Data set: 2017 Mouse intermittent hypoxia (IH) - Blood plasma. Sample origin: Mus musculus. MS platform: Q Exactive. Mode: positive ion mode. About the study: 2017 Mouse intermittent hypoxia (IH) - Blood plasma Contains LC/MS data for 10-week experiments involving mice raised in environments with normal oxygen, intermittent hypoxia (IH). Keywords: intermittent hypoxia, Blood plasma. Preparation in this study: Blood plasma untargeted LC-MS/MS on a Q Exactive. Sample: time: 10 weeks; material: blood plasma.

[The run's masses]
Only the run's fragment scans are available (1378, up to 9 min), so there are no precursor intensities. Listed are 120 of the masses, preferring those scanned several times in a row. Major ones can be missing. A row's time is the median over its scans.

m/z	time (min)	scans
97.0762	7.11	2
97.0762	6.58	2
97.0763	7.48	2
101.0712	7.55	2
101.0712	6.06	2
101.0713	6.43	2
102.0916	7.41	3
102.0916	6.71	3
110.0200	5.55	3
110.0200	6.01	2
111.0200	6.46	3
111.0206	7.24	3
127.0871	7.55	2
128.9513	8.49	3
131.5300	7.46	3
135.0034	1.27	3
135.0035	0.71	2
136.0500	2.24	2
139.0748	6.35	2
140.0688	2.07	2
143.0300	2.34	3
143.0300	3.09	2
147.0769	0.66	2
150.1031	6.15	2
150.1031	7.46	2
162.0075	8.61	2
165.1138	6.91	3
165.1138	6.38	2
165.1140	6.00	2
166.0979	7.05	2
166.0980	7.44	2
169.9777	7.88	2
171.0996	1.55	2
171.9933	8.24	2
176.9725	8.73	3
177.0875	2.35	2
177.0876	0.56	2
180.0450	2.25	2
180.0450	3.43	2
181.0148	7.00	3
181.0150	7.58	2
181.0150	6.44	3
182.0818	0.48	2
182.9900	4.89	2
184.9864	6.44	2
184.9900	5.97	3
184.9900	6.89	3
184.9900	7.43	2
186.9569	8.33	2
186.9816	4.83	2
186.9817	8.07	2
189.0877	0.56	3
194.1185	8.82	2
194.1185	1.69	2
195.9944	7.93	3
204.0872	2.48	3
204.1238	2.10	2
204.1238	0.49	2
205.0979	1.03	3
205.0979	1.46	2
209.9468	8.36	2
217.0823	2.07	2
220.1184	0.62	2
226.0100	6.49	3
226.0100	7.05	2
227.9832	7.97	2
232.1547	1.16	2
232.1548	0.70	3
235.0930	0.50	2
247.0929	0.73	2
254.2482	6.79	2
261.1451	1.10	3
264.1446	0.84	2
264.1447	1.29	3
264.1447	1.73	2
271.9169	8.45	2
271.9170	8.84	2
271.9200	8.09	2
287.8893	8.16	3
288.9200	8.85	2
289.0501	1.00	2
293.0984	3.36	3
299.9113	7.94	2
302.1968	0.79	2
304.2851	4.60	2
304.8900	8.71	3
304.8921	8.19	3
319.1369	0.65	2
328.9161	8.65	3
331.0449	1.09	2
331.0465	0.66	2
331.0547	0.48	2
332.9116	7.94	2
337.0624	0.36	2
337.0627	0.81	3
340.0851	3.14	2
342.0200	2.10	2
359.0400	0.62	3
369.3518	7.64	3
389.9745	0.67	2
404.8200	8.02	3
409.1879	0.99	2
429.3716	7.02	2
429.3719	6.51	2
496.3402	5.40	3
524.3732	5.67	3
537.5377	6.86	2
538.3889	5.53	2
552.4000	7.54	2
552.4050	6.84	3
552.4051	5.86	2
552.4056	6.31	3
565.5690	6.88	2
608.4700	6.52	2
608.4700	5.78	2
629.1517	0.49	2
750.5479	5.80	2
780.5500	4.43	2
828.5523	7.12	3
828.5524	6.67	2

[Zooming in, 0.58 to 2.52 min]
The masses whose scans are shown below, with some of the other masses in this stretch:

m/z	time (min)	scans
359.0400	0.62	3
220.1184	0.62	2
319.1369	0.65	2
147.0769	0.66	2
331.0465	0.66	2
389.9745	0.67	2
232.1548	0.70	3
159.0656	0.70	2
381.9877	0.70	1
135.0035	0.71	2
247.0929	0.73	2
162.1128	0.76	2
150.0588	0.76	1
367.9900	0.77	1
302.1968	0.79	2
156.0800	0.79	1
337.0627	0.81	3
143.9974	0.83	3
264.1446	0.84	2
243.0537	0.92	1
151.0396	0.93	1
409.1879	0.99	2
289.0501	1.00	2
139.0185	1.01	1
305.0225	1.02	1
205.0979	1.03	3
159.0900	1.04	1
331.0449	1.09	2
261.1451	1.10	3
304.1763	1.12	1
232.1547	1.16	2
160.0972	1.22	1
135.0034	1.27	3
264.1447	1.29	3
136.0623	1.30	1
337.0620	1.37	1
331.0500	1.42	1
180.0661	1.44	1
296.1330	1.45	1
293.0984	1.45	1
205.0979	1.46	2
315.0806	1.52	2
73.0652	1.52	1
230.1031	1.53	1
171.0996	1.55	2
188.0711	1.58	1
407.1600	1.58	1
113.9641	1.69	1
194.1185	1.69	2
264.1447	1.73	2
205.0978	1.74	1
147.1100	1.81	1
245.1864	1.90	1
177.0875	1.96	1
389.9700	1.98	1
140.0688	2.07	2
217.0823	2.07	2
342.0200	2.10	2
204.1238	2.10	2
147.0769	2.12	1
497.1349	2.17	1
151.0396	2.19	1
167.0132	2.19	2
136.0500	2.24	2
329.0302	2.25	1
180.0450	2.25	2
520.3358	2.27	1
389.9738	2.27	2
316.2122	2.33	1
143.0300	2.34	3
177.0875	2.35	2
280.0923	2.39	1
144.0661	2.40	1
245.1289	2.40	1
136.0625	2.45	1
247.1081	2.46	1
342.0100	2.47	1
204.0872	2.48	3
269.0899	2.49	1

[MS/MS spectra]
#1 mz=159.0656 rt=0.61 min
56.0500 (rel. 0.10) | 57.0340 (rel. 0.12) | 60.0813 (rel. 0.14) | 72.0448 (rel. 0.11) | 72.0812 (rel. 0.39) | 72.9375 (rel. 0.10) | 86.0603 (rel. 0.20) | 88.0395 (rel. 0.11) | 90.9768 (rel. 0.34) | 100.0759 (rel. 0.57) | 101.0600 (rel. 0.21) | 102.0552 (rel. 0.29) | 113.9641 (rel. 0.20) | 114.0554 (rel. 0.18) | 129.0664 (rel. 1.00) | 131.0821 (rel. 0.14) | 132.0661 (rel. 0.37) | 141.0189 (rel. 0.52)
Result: Ion formula probably C7H11O4+. May be an in-source fragment. Much of the strong signal is not assigned to this ion.

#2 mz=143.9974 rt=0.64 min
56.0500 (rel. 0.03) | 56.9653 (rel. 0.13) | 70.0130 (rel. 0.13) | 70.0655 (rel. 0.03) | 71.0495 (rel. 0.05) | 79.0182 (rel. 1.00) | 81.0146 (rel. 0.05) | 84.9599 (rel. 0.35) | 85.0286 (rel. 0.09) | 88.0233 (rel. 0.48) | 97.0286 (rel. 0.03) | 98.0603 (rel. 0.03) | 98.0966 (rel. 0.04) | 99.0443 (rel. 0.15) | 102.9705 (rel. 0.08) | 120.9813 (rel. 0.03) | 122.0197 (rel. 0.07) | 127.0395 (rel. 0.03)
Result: Fragments with one fitting formula: 79.0182 C5H3O+. No formula scored well. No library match.

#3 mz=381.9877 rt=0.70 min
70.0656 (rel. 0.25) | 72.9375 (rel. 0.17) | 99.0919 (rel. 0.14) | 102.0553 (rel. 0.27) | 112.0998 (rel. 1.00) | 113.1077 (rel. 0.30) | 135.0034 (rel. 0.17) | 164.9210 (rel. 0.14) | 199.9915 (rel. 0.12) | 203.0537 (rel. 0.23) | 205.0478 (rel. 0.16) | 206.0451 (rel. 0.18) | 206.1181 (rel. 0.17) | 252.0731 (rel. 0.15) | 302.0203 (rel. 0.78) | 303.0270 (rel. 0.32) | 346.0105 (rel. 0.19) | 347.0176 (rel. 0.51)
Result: Mass differences fit HCl to 346.0105, HPO3 to 302.0203. Fragments with one fitting formula: 113.1077 C6H13N2+, 102.0553 C4H8NO2+, 99.0919 C5H11N2+, 70.0656 C4H8N+. No formula scored well. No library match.

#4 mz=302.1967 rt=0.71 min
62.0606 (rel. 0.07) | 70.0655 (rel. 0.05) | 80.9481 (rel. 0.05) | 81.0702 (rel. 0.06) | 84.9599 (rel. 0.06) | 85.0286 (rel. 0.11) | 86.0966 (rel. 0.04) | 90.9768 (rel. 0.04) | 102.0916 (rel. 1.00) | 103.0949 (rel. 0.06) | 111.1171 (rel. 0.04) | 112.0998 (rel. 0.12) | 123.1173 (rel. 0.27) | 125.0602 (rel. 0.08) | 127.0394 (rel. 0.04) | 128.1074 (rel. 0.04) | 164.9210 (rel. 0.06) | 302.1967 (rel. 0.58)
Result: [M+H]+ of C15H27NO5; best candidate, uncertain: CC1(C)CC(OC(=O)CCC(=O)O)CC(C)(C)N1CCO.
Chance of each structure for C15H27NO5 [M+H]+: CC1(C)CC(OC(=O)CCC(=O)O)CC(C)(C)N1CCO: 59%; something else: 41%
Fragment ions: 302.1967: C15H28NO5+ (precursor); 128.1074: C7H14NO+; 125.0602: C7H9O2+; 123.1173: C9H15+; 102.0916: C5H12NO+; 85.0286: C4H5O2+; 81.0702: C6H9+; 70.0655: C4H8N+; 62.0606: C2H8NO+

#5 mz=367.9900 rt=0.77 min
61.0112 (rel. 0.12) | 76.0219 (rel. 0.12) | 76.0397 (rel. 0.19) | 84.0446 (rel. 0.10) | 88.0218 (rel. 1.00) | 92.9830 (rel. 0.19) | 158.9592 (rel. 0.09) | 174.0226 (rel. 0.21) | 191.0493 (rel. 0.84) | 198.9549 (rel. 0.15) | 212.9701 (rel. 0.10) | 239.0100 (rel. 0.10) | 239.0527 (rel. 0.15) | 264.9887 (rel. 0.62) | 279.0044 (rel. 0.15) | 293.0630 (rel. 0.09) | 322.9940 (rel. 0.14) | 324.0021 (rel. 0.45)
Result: Fragments with one fitting formula: 84.0446 C4H6NO+, 76.0397 C2H6NO2+. No formula scored well. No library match.

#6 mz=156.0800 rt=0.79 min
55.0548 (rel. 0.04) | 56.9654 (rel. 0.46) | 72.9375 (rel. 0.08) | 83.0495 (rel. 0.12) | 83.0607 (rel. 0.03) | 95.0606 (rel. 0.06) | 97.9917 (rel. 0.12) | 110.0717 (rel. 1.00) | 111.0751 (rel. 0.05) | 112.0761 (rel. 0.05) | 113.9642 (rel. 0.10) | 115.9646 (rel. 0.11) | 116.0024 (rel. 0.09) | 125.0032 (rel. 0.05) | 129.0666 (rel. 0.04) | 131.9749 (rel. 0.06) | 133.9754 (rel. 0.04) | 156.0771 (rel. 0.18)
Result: Ion formula probably C11H10N+. The call may need more than this one scan.

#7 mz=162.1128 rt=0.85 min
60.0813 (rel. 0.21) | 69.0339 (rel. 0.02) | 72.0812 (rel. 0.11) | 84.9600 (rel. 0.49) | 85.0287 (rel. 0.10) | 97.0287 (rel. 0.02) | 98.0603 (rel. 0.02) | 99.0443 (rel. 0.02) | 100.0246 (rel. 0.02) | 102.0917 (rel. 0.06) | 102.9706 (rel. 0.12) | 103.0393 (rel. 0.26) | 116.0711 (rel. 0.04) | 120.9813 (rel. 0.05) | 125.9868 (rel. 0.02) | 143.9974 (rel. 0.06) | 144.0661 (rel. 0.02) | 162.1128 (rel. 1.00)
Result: The ion is C7H16NO3+.
Fragment ions: 162.1128: C7H16NO3+ (precursor); 116.0711: C5H10NO2+ (C2H6O lost); 103.0393: C4H7O3+ (C3H9N lost); 102.0917: C5H12NO+ (C2H4O2 lost); 85.0287: C4H5O2+; 72.0812: C4H10N+ (C3H6O3 lost); 69.0339: C4H5O+; 60.0813: C3H10N+

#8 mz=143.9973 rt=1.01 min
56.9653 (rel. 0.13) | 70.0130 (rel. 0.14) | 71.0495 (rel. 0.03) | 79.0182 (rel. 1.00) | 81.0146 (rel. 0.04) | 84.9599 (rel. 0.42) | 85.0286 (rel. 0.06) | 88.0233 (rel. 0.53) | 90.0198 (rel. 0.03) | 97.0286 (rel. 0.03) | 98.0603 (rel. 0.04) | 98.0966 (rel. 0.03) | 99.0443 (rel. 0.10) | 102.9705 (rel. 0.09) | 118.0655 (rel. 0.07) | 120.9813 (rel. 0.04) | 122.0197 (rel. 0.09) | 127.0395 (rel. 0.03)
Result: Fragments with one fitting formula: 79.0182 C5H3O+. No formula scored well. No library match.

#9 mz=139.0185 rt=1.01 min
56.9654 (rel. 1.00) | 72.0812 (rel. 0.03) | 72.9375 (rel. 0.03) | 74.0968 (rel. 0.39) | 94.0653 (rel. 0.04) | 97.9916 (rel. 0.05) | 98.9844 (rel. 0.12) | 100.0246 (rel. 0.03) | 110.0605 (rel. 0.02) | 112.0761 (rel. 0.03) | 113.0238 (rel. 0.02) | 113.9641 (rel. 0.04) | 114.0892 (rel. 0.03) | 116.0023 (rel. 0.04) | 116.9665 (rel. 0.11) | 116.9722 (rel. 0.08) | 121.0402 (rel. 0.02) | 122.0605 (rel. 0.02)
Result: Likely calcium adduct ion: CaC4H7N2O+.

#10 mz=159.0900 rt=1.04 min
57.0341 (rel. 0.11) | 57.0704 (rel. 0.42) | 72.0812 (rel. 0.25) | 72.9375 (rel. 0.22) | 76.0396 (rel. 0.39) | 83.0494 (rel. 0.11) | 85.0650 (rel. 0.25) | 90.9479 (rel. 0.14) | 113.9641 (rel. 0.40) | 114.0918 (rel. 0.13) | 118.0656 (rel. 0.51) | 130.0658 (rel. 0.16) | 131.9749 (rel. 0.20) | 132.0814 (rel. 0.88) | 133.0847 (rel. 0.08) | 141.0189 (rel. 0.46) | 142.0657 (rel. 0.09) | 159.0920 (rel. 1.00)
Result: Fragments with one fitting formula: 76.0396 C2H6NO2+, 57.0704 C4H9+. No formula scored well. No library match.

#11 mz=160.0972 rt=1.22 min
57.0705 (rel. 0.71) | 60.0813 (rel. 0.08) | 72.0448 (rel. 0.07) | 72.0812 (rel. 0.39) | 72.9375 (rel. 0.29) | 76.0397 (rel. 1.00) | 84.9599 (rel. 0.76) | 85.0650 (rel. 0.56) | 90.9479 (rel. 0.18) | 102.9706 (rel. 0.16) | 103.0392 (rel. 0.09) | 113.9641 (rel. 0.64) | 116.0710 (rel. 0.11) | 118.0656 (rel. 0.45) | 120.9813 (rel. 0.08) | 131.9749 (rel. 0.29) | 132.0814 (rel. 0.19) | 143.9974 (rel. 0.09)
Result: C7H14NO3+; most likely C7H13NO3 as [M+H]+. No structure assigned. Much of the strong signal is not assigned to this ion.

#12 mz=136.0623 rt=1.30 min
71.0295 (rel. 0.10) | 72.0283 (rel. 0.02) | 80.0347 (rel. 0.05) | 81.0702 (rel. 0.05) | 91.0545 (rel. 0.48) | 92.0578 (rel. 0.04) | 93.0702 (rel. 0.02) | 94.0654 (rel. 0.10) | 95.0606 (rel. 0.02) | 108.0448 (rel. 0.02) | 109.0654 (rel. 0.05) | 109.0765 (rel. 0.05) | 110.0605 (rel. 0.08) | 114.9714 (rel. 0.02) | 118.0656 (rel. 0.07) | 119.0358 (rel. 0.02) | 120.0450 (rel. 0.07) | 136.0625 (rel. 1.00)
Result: Ion formula probably C5H6N5+.

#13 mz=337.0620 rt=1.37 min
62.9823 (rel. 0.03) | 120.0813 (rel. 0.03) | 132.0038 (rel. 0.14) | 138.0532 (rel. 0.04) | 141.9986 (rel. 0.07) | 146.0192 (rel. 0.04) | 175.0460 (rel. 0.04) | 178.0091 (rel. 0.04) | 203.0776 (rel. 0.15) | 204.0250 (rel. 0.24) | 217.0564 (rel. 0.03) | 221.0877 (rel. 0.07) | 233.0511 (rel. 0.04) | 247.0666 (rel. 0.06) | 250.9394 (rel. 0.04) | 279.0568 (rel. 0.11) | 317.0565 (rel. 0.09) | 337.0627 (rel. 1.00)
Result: Mass differences fit HF to 317.0565. Fragments with one fitting formula: 120.0813 C8H10N+. No formula scored well. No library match.

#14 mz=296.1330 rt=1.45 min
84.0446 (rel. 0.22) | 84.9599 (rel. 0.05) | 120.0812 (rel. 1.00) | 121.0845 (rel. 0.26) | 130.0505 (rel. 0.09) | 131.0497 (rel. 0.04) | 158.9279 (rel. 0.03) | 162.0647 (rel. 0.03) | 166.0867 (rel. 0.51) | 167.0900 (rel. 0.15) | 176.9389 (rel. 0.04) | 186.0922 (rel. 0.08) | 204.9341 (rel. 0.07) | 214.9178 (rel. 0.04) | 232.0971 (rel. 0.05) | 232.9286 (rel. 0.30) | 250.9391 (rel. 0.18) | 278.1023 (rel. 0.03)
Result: Fragments with one fitting formula: 130.0505 C5H8NO3+, 120.0812 C8H10N+, 84.0446 C4H6NO+. Tentative formulas, best first: C15H22NO3S+ 0.40; C11H22NO8+ 0.08. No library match.

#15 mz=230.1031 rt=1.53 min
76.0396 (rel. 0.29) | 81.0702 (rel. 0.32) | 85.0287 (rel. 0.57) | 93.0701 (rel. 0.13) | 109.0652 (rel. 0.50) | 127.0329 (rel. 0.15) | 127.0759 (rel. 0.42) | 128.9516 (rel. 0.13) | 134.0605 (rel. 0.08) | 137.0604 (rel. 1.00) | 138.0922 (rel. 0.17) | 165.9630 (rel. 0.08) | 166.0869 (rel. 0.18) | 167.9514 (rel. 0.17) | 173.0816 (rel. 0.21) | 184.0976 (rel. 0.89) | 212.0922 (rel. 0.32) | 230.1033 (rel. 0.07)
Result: A weak lead: FA 8:2;O2 amide of glycine, C10H15NO5, [M+H]+.
Fragment ions: 230.1033: C10H16NO5+ (precursor); 212.0922: C10H14NO4+ (H2O lost); 184.0976: C9H14NO3+ (CH2O2 lost); 173.0816: C8H13O4+ (C2H3NO lost); 166.0869: C9H12NO2+ (CH2O2 + H2O lost); 138.0922: C8H12NO+ (C2H4O4 lost); 137.0604: C8H9O2+ (C2H7NO3 lost); 134.0605: C8H8NO+; 127.0759: C7H11O2+; 109.0652: C7H9O+; 93.0701: C7H9+; 85.0287: C4H5O2+; 81.0702: C6H9+; 76.0396: C2H6NO2+

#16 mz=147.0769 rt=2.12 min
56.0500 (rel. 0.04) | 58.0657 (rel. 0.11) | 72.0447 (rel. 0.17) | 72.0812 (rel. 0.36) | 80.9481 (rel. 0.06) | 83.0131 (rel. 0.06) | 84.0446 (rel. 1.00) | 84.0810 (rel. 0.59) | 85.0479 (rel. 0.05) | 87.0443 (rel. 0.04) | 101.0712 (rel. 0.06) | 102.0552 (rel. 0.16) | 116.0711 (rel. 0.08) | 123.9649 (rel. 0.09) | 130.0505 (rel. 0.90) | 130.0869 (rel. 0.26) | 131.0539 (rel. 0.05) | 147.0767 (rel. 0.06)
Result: Tentatively Glutamine, NC(=O)CCC(N)C(=O)O or a related isomer (C5H10N2O3, [M+H]+).
Chance of each structure for C5H10N2O3 [M+H]+: Glutamine, NC(=O)CCC(N)C(=O)O: 45%; something else: 55%
Fragment ions: 147.0767: C5H11N2O3+ (precursor); 130.0505: C5H8NO3+ (NH3 lost); 102.0552: C4H8NO2+ (CH3NO lost); 101.0712: C4H9N2O+ (CH2O2 lost); 84.0446: C4H6NO+ (CH5NO2 lost); 83.0131: C4H3O2+; 72.0812: C4H10N+ (CHNO3 lost); 72.0447: C3H6NO+ (C2H5NO2 lost); 58.0657: C3H8N+ (C2H3NO3 lost); 56.0500: C3H6N+ (C2H5NO3 lost)

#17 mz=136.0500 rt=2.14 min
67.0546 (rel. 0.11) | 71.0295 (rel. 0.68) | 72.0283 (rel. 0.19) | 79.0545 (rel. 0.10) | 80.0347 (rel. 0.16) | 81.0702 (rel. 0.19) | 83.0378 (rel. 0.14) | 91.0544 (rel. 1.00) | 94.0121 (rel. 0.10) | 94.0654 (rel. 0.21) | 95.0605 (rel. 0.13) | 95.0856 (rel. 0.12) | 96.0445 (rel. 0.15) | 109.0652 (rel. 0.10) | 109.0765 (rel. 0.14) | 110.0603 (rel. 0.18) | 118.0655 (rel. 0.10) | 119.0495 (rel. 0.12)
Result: Fragments with one fitting formula: 81.0702 C6H9+, 67.0546 C5H7+. No formula scored well. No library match.

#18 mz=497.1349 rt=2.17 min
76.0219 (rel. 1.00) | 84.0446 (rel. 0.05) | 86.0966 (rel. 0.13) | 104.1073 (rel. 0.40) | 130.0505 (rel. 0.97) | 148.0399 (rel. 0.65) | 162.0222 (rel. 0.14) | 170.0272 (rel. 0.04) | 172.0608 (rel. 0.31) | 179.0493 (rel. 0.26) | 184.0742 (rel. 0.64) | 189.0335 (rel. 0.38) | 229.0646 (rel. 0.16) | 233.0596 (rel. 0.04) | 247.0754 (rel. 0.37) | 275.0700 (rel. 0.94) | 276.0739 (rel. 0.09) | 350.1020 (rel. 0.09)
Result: Fragments with one fitting formula: 130.0505 C5H8NO3+, 104.1073 C5H14NO+, 86.0966 C5H12N+, 84.0446 C4H6NO+. No formula scored well. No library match.

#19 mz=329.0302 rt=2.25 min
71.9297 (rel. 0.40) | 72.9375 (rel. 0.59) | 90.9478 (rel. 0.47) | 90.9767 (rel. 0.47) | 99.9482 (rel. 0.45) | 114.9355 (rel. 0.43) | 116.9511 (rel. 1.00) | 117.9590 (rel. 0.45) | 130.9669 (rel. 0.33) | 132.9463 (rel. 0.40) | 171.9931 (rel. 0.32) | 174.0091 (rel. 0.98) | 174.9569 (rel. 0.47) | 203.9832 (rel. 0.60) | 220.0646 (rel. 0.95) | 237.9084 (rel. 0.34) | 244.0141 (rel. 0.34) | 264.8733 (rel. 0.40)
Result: Likely inorganic or metal-containing ion.

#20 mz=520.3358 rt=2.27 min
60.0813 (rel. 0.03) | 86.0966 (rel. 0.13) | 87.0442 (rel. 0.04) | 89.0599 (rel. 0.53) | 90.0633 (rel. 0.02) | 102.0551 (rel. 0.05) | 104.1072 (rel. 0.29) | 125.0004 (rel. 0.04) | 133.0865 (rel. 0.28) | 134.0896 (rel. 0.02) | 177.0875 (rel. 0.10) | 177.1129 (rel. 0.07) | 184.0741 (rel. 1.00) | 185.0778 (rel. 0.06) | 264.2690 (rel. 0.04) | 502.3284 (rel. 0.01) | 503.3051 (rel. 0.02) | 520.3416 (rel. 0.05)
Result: Fragments with one fitting formula: 133.0865 C6H13O3+, 104.1072 C5H14NO+, 102.0551 C4H8NO2+, 89.0599 C4H9O2+, 86.0966 C5H12N+. No formula scored well. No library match.

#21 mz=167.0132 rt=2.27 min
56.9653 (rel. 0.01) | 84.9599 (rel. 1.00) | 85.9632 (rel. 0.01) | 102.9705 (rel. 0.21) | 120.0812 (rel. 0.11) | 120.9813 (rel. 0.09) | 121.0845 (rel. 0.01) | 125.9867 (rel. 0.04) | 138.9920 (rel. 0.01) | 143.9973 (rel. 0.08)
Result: Likely calcium adduct ion: CaC5H7N2O2+.

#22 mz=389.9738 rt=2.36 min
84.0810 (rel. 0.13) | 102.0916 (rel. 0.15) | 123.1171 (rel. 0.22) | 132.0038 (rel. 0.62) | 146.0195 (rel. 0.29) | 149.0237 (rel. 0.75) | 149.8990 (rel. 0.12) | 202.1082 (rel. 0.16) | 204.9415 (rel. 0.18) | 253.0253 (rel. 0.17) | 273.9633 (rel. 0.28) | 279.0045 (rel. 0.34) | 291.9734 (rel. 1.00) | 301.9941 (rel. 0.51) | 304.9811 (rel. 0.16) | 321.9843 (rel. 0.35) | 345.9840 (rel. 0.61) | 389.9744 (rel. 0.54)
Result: Mass differences fit CO2 to 345.9840. Fragments with one fitting formula: 123.1171 C9H15+, 84.0810 C5H10N+. No formula scored well. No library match.

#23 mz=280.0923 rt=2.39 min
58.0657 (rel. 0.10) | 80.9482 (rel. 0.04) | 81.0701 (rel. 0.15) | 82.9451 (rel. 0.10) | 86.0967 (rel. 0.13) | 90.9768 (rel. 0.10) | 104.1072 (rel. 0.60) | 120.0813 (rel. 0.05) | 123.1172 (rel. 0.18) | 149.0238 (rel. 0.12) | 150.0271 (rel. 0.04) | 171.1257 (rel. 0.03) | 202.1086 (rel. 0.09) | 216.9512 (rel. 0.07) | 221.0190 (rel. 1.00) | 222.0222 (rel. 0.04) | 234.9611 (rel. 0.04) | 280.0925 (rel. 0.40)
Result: [M+Na]+ of C8H20NO6P; best candidate, uncertain: Glycero-3-phosphocholine, C[N+](C)(C)CCOP(=O)([O-])OCC(O)CO.
Chance of each structure for C8H20NO6P [M+Na]+: Glycero-3-phosphocholine, C[N+](C)(C)CCOP(=O)([O-])OCC(O)CO: 68%; beta-glycerylphosphocholine, C[N+](C)(C)CCOP(=O)([O-])OC(CO)CO: 7%; something else: 25%
Fragment ions: 280.0925: C8H20NNaO6P+ (precursor); 221.0190: C5H11NaO6P+ (C3H9N lost); 120.0813: C8H10N+; 104.1072: C5H14NO+; 86.0967: C5H12N+; 81.0701: C6H9+; 58.0657: C3H8N+

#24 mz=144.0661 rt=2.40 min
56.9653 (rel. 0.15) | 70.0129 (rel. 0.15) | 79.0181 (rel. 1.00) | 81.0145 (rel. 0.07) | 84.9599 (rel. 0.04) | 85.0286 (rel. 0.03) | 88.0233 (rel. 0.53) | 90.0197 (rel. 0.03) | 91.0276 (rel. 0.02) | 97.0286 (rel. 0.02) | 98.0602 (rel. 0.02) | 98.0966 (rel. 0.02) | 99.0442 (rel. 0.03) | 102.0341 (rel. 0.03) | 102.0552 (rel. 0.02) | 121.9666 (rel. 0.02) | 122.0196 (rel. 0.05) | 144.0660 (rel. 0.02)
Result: Ion formula probably C6H10NO3+. This ion alone may not settle the call.
Fragment ions: 144.0660: C6H10NO3+ (precursor); 79.0181: C5H3O+

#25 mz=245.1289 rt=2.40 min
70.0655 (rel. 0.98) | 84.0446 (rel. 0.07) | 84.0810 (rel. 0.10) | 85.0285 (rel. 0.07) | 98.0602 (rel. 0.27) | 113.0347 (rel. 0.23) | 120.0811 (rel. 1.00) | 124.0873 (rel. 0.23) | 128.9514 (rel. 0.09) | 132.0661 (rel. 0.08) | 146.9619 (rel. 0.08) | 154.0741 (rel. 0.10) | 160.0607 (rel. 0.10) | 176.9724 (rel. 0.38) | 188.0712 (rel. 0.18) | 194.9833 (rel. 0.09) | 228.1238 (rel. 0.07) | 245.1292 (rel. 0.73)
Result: Tentatively cyclo(L-Phe-D-Pro), O=C1NC(Cc2ccccc2)C(=O)N2CCCC12 or a related isomer (C14H16N2O2, [M+H]+).
Fragment ions: 245.1292: C14H17N2O2+ (precursor); 188.0712: C11H10NO2+ (C3H7N lost); 154.0741: C7H10N2O2+•; 120.0811: C8H10N+; 113.0347: C4H5N2O2+; 98.0602: C5H8NO+; 85.0285: C4H5O2+; 84.0810: C5H10N+; 84.0446: C4H6NO+; 70.0655: C4H8N+

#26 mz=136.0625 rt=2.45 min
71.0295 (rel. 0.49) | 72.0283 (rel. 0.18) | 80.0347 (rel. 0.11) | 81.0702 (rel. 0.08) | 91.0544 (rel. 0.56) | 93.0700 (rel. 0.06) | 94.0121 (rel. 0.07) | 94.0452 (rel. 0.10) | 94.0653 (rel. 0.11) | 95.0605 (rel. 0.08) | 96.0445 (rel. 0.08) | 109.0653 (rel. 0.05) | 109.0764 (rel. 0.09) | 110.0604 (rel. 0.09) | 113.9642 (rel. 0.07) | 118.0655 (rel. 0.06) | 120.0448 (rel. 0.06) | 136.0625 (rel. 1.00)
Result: Ion formula probably C5H6N5+.

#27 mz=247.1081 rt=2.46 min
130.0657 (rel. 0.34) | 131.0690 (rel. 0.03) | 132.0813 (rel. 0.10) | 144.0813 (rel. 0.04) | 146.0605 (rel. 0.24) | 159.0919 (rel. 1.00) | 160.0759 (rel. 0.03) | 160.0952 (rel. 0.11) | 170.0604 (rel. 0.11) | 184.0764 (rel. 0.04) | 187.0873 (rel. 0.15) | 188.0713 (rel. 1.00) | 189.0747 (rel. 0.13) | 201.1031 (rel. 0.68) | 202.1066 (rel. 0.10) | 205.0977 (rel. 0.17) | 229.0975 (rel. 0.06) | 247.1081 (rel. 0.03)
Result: Putatively N-Acetyltryptophan (C13H14N2O3, [M+H]+): CC(=O)NC(Cc1c[nH]c2ccccc12)C(=O)O.
Fragment ions: 247.1081: C13H15N2O3+ (precursor); 229.0975: C13H13N2O2+ (H2O lost); 205.0977: C11H13N2O2+ (C2H2O lost); 201.1031: C12H13N2O+ (CH2O2 lost); 188.0713: C11H10NO2+ (C2H5NO lost); 187.0873: C11H11N2O+ (C2H4O2 lost); 184.0764: C12H10NO+ (CH5NO2 lost); 170.0604: C11H8NO+ (C2H7NO2 lost); 160.0759: C10H10NO+ (C3H5NO2 lost); 159.0919: C10H11N2+ tryptophan immonium; 146.0605: C9H8NO+; 144.0813: C10H10N+; 132.0813: C9H10N+; 130.0657: C9H8N+ indolylmethyl (quinolinium)

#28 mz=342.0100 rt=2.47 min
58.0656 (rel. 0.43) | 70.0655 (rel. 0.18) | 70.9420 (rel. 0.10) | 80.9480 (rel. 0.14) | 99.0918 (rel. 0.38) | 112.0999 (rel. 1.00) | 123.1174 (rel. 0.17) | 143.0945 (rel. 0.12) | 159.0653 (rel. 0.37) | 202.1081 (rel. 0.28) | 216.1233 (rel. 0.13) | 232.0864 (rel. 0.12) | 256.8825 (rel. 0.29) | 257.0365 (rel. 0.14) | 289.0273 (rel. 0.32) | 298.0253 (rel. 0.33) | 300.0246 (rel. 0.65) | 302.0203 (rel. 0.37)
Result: Fragments with one fitting formula: 123.1174 C9H15+, 99.0918 C5H11N2+, 70.0655 C4H8N+, 58.0656 C3H8N+. No formula scored well. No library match.

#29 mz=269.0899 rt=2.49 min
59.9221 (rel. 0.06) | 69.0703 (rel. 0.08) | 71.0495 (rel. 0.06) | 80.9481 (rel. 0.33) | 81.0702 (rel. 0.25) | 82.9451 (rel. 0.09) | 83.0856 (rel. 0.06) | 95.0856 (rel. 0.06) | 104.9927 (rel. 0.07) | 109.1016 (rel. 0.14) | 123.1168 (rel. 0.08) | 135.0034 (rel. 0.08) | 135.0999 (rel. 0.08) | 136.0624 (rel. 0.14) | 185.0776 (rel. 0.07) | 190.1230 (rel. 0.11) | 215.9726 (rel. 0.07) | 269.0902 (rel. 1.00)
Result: Appears at about the same time as scan 27, and the two masses fit one molecule, C13H14N2O3, as [M+H]+ there and [M+Na]+ here. That would make the ion C13H14N2NaO3+.

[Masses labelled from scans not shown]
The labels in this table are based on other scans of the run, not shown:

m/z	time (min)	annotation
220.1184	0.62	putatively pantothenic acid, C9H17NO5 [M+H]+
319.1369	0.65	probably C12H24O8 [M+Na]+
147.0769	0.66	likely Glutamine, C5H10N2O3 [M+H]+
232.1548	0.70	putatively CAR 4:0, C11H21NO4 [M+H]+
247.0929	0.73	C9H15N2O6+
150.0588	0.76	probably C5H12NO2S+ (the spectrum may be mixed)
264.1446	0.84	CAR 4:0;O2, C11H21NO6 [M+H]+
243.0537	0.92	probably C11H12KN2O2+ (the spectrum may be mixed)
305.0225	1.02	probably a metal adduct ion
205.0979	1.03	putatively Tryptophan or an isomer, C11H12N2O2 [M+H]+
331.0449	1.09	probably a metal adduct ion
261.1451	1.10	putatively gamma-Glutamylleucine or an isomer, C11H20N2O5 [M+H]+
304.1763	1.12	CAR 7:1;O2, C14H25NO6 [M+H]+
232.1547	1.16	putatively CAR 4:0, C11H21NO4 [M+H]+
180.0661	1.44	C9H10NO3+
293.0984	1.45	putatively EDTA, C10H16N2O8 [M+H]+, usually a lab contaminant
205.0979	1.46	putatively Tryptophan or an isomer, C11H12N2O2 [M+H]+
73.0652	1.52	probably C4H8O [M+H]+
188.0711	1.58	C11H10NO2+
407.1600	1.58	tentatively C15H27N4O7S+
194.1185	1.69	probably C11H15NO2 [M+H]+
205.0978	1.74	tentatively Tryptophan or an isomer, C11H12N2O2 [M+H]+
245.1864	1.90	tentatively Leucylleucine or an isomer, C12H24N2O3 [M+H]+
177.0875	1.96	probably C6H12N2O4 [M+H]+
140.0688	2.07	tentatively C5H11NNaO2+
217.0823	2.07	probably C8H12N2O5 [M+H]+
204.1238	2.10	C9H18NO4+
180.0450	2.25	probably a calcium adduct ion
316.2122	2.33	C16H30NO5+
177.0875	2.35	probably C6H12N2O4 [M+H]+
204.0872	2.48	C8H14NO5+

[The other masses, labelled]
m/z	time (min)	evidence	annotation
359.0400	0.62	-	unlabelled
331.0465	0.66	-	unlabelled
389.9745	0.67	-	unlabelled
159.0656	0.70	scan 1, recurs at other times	tentatively C7H11O4+ (the spectrum may be mixed) (perhaps background, or a peak's tail)
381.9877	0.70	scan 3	unlabelled
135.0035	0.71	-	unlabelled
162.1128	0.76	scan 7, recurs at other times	C7H16NO3+ (perhaps background, or a peak's tail)
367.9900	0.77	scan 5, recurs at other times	unlabelled (perhaps background, or a peak's tail)
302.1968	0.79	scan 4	tentatively CC1(C)CC(OC(=O)CCC(=O)O)CC(C)(C)N1CCO, C15H27NO5 [M+H]+, usually a lab contaminant
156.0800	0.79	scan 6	tentatively C11H10N+
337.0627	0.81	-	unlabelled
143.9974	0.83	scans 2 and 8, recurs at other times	unlabelled (perhaps background, or a peak's tail)
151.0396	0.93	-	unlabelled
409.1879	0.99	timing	probably [2M+H]+ of the molecule that gives 205.0979 (putatively Tryptophan or an isomer)
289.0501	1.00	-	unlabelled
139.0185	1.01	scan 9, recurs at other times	probably a calcium adduct ion (perhaps background, or a peak's tail)
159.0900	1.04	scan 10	unlabelled
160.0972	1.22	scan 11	probably C7H13NO3 [M+H]+ (the spectrum may be mixed)
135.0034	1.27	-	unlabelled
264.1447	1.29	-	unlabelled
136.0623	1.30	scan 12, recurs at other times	tentatively C5H6N5+ (perhaps background, or a peak's tail)
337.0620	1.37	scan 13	unlabelled
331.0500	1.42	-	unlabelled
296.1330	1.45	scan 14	unlabelled
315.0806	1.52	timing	probably [M+Na]+ of the molecule that gives 293.0984 (putatively EDTA), usually a lab contaminant
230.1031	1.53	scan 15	tentatively FA 8:2;O2 amide of glycine, C10H15NO5 [M+H]+
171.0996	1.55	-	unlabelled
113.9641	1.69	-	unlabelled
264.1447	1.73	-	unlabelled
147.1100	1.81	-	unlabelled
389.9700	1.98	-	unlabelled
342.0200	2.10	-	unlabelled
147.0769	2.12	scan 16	tentatively Glutamine or an isomer, C5H10N2O3 [M+H]+
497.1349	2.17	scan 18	unlabelled
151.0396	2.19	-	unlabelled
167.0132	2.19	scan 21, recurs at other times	probably a calcium adduct ion (perhaps background, or a peak's tail)
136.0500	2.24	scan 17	unlabelled
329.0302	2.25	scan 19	probably an inorganic or metal-containing ion
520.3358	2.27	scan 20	unlabelled
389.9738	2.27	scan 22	unlabelled
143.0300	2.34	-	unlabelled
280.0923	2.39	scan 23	tentatively Glycero-3-phosphocholine, C8H20NO6P [M+Na]+
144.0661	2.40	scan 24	tentatively C6H10NO3+
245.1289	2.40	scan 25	tentatively cyclo(L-Phe-D-Pro) or an isomer, C14H16N2O2 [M+H]+
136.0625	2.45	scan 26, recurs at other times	tentatively C5H6N5+ (perhaps background, or a peak's tail)
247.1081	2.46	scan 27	putatively N-Acetyltryptophan, C13H14N2O3 [M+H]+
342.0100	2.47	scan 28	unlabelled
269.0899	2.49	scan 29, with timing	probably [M+Na]+ of the molecule that gives 247.1081 (putatively N-Acetyltryptophan)

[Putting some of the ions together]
- At 1.03 min, 2 masses probably come from one molecule, putatively Tryptophan or an isomer (C11H12N2O2): 205.0979 [M+H]+ and 409.1879 [2M+H]+.
- At 1.45 min, 2 masses probably come from one molecule, putatively EDTA (C10H16N2O8), usually a lab contaminant: 293.0984 [M+H]+ and 315.0806 [M+Na]+.
- At 2.46 min, 2 masses probably come from one molecule, putatively N-Acetyltryptophan (C13H14N2O3): 247.1081 [M+H]+ and 269.0899 [M+Na]+.